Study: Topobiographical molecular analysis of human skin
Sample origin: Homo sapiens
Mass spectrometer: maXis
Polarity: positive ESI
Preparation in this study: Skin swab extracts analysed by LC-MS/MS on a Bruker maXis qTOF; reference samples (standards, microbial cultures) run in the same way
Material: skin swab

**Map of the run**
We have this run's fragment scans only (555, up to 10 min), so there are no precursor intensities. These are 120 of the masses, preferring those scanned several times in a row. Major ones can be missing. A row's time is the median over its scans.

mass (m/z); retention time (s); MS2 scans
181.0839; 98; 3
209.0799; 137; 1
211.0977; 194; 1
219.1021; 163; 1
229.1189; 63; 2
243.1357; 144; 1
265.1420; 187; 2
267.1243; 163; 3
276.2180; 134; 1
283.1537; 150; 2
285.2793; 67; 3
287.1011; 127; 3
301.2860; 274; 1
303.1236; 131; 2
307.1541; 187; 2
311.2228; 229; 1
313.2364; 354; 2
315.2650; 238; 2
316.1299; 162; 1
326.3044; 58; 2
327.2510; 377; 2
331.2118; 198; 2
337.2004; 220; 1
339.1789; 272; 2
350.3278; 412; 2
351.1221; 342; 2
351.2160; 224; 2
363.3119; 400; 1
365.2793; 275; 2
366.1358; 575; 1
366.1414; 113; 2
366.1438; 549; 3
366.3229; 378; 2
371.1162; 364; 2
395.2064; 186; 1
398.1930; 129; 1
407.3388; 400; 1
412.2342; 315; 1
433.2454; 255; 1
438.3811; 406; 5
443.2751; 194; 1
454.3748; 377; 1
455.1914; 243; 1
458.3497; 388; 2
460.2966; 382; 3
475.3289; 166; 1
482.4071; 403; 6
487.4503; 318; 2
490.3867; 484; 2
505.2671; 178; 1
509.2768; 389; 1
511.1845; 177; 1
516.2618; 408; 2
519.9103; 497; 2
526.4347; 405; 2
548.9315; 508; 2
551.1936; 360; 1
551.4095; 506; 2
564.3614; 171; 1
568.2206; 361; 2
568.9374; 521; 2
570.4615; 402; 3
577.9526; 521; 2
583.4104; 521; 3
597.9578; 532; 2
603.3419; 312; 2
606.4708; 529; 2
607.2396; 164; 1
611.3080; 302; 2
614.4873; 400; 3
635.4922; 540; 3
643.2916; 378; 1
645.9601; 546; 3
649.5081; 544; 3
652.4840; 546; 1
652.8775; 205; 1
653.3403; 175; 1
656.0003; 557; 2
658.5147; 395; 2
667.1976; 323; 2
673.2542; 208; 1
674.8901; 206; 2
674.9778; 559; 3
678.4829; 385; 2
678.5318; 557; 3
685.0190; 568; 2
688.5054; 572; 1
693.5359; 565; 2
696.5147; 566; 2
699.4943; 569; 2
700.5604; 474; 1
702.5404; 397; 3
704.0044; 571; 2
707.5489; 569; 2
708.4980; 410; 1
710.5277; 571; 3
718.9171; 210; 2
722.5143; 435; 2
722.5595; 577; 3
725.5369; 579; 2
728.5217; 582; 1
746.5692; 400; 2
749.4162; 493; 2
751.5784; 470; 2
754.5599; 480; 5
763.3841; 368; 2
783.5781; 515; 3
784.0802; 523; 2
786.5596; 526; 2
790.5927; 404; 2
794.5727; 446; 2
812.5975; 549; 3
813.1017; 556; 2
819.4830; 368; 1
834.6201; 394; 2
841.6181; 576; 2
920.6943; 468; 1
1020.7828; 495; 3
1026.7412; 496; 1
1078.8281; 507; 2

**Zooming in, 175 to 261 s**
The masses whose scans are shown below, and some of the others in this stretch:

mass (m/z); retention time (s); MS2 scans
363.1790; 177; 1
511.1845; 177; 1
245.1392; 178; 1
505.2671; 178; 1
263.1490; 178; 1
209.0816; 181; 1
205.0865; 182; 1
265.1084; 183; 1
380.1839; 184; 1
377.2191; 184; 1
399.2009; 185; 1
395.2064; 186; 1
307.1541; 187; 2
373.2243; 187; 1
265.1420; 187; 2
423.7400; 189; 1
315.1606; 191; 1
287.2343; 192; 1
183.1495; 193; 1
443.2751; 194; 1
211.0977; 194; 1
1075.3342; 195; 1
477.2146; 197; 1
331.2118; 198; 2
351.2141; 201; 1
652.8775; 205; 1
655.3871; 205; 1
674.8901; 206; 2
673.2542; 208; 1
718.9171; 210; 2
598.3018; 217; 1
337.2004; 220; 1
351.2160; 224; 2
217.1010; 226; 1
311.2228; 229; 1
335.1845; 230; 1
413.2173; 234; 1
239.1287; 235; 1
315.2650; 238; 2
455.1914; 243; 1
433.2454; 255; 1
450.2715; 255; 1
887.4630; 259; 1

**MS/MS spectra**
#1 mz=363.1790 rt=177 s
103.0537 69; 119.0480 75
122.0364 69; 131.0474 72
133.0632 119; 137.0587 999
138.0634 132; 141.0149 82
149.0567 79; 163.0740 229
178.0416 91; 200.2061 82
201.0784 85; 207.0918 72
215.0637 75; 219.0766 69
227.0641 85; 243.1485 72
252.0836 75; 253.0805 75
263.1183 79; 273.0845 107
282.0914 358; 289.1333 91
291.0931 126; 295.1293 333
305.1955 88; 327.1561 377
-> Likely Secoisolariciresinol, COc1cc(CC(CO)C(CO)Cc2ccc(O)c(OC)c2)ccc1O or a close isomer (C20H26O6, [M+H]+). Confidence 0.89.
Peak formulas, by exact mass:
- 103.0537 C8H7+
- 119.0480 C8H7O+
- 131.0474 C9H7O+
- 133.0632 C9H9O+
- 137.0587 C8H9O2+
- 163.0740 C10H11O2+
- 295.1293 C19H19O3+
- 327.1561 C20H23O4+
Structure candidates for C20H26O6 [M+H]+, most likely first:
- Secoisolariciresinol, COc1cc(CC(CO)C(CO)Cc2ccc(O)c(OC)c2)ccc1O, p=0.35
- Tetrahydrodehydrodiconiferyl alcohol, COc1cc(CC(CO)c2cc(CCCO)cc(OC)c2O)ccc1O, p=0.11
- COc1cc(CC(CO)C(CO)Cc2ccc(O)c(CO)c2)ccc1O, p=0.09
- Ligraminol E, COc1cc(CC(CO)Oc2ccc(CCCO)cc2OC)ccc1O, p=0.06
- not listed, p=0.39

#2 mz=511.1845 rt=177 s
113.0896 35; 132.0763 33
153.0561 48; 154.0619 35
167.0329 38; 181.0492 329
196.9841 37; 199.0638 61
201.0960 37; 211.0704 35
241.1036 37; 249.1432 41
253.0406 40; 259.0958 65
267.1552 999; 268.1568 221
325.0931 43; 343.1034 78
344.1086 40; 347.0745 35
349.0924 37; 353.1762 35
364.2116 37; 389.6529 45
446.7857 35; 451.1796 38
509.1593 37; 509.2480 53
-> Ion formula probably C24H31O12+. A better scan would help confirm this. Confidence 0.60.
Peak formulas, by exact mass:
- 181.0492 C9H9O4+
- 259.0958 C15H15O4+
- 267.1552 C15H23O4+
- 325.0931 C15H17O8+
- 343.1034 C15H19O9+

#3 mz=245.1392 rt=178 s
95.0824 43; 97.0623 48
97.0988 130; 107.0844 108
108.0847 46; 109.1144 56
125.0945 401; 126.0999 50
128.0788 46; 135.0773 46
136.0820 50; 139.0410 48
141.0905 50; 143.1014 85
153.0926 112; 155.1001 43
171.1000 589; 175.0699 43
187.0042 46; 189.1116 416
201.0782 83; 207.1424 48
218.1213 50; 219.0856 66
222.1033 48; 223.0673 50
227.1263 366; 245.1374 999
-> Composition C12H21O5+; not identified further. Confidence 0.96.
Peak formulas, by exact mass:
- 97.0988 C7H13+
- 107.0844 C8H11+
- 125.0945 C8H13O+
- 141.0905 C8H13O2+
- 171.1000 C9H15O3+
- 189.1116 C9H17O4+
- 227.1263 C12H19O4+
- 245.1374 C12H21O5+ precursor

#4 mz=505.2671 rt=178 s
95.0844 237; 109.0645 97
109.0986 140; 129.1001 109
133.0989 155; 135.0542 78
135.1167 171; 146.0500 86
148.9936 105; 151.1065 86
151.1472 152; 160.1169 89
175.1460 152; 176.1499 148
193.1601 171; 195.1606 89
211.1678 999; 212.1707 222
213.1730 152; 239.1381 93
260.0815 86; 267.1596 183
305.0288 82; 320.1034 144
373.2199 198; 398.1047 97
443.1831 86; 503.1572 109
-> C24H41O11+; most likely C24H40O11 as [M+H]+. No structure assigned. Confidence 0.71.
Peak formulas, by exact mass:
- 95.0844 C7H11+
- 109.0645 C7H9O+
- 133.0989 C10H13+
- 135.1167 C10H15+
- 151.1472 C11H19+
- 175.1460 C13H19+
- 211.1678 C13H23O2+
- 267.1596 C15H23O4+
- 373.2199 C19H33O7+

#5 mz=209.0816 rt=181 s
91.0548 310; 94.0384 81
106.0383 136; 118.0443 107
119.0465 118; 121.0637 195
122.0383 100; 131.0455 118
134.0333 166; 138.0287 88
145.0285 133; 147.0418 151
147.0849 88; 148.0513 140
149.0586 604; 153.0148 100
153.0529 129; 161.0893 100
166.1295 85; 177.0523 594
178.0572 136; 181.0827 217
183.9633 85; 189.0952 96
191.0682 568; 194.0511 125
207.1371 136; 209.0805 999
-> [M+H]+ of C11H12O4; best candidate, uncertain: Sinapaldehyde, COc1cc(C=CC=O)cc(OC)c1O. Confidence 0.58.
Peak formulas, by exact mass:
- 91.0548 C7H7+
- 121.0637 C8H9O+
- 145.0285 C9H5O2+
- 147.0418 C9H7O2+
- 149.0586 C9H9O2+
- 153.0529 C8H9O3+
- 177.0523 C10H9O3+
- 181.0827 C10H13O3+
- 191.0682 C11H11O3+
- 209.0805 C11H13O4+ precursor
Structure candidates for C11H12O4 [M+H]+, most likely first:
- Sinapaldehyde, COc1cc(C=CC=O)cc(OC)c1O, p=0.58
- not listed, p=0.42

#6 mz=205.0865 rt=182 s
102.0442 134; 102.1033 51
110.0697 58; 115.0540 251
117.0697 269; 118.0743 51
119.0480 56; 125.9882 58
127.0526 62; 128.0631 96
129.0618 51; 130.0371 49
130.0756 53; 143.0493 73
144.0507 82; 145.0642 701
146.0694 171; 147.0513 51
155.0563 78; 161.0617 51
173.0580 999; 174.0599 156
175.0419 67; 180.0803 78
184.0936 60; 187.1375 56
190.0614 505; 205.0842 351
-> Composition C12H13O3+; not identified further. Confidence 0.99.
Peak formulas, by exact mass:
- 115.0540 C9H7+
- 117.0697 C9H9+
- 119.0480 C8H7O+
- 127.0526 C10H7+
- 143.0493 C10H7O+
- 145.0642 C10H9O+
- 173.0580 C11H9O2+
- 205.0842 C12H13O3+ precursor

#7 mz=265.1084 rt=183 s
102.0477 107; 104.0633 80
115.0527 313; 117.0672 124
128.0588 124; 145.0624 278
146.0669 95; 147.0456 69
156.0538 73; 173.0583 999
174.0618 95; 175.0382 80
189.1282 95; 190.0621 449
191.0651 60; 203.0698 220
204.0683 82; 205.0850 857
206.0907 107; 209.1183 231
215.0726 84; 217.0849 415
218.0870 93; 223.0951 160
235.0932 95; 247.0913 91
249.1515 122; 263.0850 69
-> Likely metal adduct ion. Confidence 0.55.

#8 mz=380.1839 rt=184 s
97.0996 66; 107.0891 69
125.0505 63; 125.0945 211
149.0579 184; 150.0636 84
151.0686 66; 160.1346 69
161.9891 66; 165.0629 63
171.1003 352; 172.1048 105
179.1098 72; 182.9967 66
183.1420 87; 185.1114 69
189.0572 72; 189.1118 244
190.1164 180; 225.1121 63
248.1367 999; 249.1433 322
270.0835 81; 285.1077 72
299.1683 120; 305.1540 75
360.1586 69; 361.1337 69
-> Ion formula probably C18H26N3O6+. A better scan would help confirm this. Confidence 0.72.
Peak formulas, by exact mass:
- 97.0996 C7H13+
- 125.0945 C8H13O+
- 149.0579 C9H9O2+
- 171.1003 C9H15O3+
- 189.1118 C9H17O4+
- 190.1164 C7H16N3O3+
- 225.1121 C12H17O4+
- 248.1367 C13H18N3O2+
- 249.1433 C10H21N2O5+
Structure candidates for C18H25N3O6 [M+H]+, most likely first:
- CCCCCC(=O)Cc1cnc2ccn(C3OC(CO)C(O)C3O)c(=O)n12, p=0.29
- not listed, p=0.71

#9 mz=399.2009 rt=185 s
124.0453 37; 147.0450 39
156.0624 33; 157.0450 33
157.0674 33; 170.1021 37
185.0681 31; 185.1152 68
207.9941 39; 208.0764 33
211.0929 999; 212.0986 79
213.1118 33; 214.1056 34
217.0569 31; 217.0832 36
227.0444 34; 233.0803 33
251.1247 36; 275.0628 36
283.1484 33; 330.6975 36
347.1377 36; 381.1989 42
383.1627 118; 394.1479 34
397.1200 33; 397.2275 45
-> Ion formula probably C18H32NaO8+. This ion alone may not settle the call. Confidence 0.86.
Peak formulas, by exact mass:
- 383.1627 C17H28NaO8+

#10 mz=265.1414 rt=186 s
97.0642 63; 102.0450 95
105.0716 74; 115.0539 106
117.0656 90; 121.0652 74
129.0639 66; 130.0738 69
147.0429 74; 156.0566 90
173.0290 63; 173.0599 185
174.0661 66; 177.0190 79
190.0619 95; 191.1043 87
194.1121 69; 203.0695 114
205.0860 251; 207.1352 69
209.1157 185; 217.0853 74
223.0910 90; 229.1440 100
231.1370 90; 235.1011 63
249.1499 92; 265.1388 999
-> Ion formula probably C15H21O4+. A better scan would help confirm this.

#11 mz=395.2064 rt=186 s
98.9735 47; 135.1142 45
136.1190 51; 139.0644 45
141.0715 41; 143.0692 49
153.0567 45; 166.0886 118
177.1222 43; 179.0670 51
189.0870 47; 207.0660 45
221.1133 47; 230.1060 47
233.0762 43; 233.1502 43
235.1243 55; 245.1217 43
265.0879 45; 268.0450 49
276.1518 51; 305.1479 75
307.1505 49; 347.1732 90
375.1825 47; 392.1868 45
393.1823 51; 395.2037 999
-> Ion formula probably C19H32NaO7+. This ion alone may not settle the call.

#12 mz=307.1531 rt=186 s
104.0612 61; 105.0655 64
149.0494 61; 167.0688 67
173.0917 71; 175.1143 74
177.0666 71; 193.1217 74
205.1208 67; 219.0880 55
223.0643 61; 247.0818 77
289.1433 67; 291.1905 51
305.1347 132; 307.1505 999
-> Ion formula probably C15H24NaO5+. This ion alone may not settle the call.

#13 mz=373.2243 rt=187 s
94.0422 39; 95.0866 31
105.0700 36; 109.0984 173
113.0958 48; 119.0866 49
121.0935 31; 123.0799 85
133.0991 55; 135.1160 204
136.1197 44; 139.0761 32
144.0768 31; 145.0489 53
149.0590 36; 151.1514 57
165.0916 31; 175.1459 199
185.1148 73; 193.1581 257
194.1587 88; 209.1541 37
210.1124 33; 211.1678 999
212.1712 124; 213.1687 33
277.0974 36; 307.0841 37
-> Tentatively CC1=C(CCC(C)OC2OC(CO)C(O)C(O)C2O)C(C)(C)CC(=O)C1 or a related isomer (C19H32O7, [M+H]+). Confidence 0.53. Class: Fatty Acyls.
Peak formulas, by exact mass:
- 113.0958 C7H13O+
- 119.0866 C9H11+
- 123.0799 C8H11O+
- 133.0991 C10H13+
- 135.1160 C10H15+
- 145.0489 C6H9O4+
- 175.1459 C13H19+
- 185.1148 C10H17O3+
- 193.1581 C13H21O+
- 211.1678 C13H23O2+

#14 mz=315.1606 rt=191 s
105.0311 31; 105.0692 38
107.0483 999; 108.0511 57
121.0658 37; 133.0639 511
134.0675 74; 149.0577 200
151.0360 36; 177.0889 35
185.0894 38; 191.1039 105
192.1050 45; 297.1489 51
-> Ion formula probably C19H23O4+. A better scan would help confirm this. Confidence 0.82.
Peak formulas, by exact mass:
- 107.0483 C7H7O+
- 133.0639 C9H9O+
- 149.0577 C9H9O2+
- 191.1039 C12H15O2+
- 297.1489 C19H21O3+
Structure candidates for C19H22O4 [M+H]+, most likely first:
- Platyphyllonol, O=C(CCc1ccc(O)cc1)CC(O)CCc1ccc(O)cc1, p=0.13
- not listed, p=0.87

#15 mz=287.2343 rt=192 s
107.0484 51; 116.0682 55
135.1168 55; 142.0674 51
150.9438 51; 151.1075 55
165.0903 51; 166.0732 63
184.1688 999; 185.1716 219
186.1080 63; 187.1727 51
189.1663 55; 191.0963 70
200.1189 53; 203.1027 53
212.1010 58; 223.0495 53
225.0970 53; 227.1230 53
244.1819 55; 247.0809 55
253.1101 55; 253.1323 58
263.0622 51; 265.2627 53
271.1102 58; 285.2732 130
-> Ion formula probably C15H31N2O3+. Confidence 0.58.
Peak formulas, by exact mass:
- 107.0484 C7H7O+
- 116.0682 C5H10NO2+
- 135.1168 C10H15+
- 151.1075 C5H15N2O3+
- 184.1688 C11H22NO+
Structure candidates for C15H30N2O3 [M+H]+, most likely first:
- carboxymethyl-dimethyl-[3-(octanoylamino)propyl]azanium, CCCCCCCC(=O)NCCC[N+](C)(C)CC(=O)[O-], p=0.38
- not listed, p=0.62

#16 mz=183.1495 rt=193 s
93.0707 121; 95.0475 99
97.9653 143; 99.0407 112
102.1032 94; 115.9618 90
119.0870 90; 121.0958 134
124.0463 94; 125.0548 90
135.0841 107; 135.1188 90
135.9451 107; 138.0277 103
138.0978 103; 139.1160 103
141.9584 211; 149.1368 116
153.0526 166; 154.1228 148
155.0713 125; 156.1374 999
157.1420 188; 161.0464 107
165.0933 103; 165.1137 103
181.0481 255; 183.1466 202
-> Composition C10H19N2O+; not identified further. A better scan would help confirm this. Much of the strong signal is not assigned to this ion.

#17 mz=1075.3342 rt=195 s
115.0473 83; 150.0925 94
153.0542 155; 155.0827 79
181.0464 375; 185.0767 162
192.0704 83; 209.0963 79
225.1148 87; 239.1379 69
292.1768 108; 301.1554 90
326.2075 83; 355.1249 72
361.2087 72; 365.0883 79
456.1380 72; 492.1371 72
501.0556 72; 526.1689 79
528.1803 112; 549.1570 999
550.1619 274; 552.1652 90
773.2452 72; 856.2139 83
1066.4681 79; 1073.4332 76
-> Ion formula probably C48H60NaO26+. This ion alone may not settle the call. Much of the strong signal is not assigned to this ion.

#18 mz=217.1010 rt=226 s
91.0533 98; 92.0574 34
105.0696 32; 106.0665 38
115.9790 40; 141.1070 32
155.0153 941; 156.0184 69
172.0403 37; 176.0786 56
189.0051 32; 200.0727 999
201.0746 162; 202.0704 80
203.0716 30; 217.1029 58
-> C9H17N2O2S+; most likely C9H13NO2S as [M+NH4]+. No structure assigned. Much of the strong signal is not assigned to this ion.

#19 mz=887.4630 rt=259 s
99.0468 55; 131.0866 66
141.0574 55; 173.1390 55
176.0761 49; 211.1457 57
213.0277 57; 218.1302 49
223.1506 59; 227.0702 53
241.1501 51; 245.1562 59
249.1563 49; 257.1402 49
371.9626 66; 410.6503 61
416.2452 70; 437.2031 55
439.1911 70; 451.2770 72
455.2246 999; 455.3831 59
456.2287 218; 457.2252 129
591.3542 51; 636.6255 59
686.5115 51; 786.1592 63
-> Ion formula probably C42H72NaO18+.
Peak formulas, by exact mass:
- 131.0866 C10H11+
- 223.1506 C10H23O5+
- 227.0702 C14H11O3+
- 457.2252 C19H37O12+

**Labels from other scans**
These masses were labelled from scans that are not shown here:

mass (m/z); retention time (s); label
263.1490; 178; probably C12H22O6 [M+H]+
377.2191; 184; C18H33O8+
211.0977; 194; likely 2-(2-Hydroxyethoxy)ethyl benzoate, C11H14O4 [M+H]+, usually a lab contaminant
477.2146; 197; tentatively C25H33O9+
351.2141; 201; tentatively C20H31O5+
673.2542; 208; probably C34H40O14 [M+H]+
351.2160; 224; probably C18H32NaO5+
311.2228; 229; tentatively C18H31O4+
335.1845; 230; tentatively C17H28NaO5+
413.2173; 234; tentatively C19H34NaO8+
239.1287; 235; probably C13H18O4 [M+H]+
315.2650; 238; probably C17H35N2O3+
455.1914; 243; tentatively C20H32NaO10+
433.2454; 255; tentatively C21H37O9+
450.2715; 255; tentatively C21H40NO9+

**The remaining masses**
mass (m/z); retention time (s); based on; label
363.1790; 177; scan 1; likely Secoisolariciresinol or an isomer, C20H26O6 [M+H]+
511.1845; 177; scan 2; tentatively C24H31O12+
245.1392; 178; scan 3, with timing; probably [M+H-H2O]+ of the molecule that gives 263.1490 (C12H22O6)
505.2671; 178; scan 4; probably C24H40O11 [M+H]+
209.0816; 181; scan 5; tentatively Sinapaldehyde, C11H12O4 [M+H]+
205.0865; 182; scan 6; C12H13O3+
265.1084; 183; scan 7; probably a metal adduct ion
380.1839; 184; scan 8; tentatively C18H26N3O6+
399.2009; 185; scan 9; tentatively C18H32NaO8+
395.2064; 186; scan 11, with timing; probably [M+Na]+ of the molecule that gives 373.2243 (C19H32O7)
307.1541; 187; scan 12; tentatively C15H24NaO5+
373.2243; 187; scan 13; tentatively CC1=C(CCC(C)OC2OC(CO)C(O)C(O)C2O)C(C)(C)CC(=O)C1 or an isomer, C19H32O7 [M+H]+
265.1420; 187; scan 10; tentatively C15H21O4+
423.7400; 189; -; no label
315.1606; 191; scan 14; tentatively C19H23O4+
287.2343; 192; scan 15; tentatively C15H31N2O3+
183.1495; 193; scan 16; probably C10H19N2O+ (the spectrum may be mixed)
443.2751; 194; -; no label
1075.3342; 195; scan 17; tentatively C48H60NaO26+ (the spectrum may be mixed)
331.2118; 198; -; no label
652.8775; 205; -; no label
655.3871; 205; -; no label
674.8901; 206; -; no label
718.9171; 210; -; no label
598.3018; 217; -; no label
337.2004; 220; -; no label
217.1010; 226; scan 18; probably C9H13NO2S [M+NH4]+ (the spectrum may be mixed)
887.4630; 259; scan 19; tentatively C42H72NaO18+

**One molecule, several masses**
- At 178 s, 2 masses probably come from one molecule, C12H22O6: 263.1490 [M+H]+ and 245.1392 [M+H-H2O]+.
- At 187 s, 2 masses probably come from one molecule, tentatively CC1=C(CCC(C)OC2OC(CO)C(O)C(O)C2O)C(C)(C)CC(=O)C1 or an isomer (C19H32O7): 373.2243 [M+H]+ and 395.2064 [M+Na]+.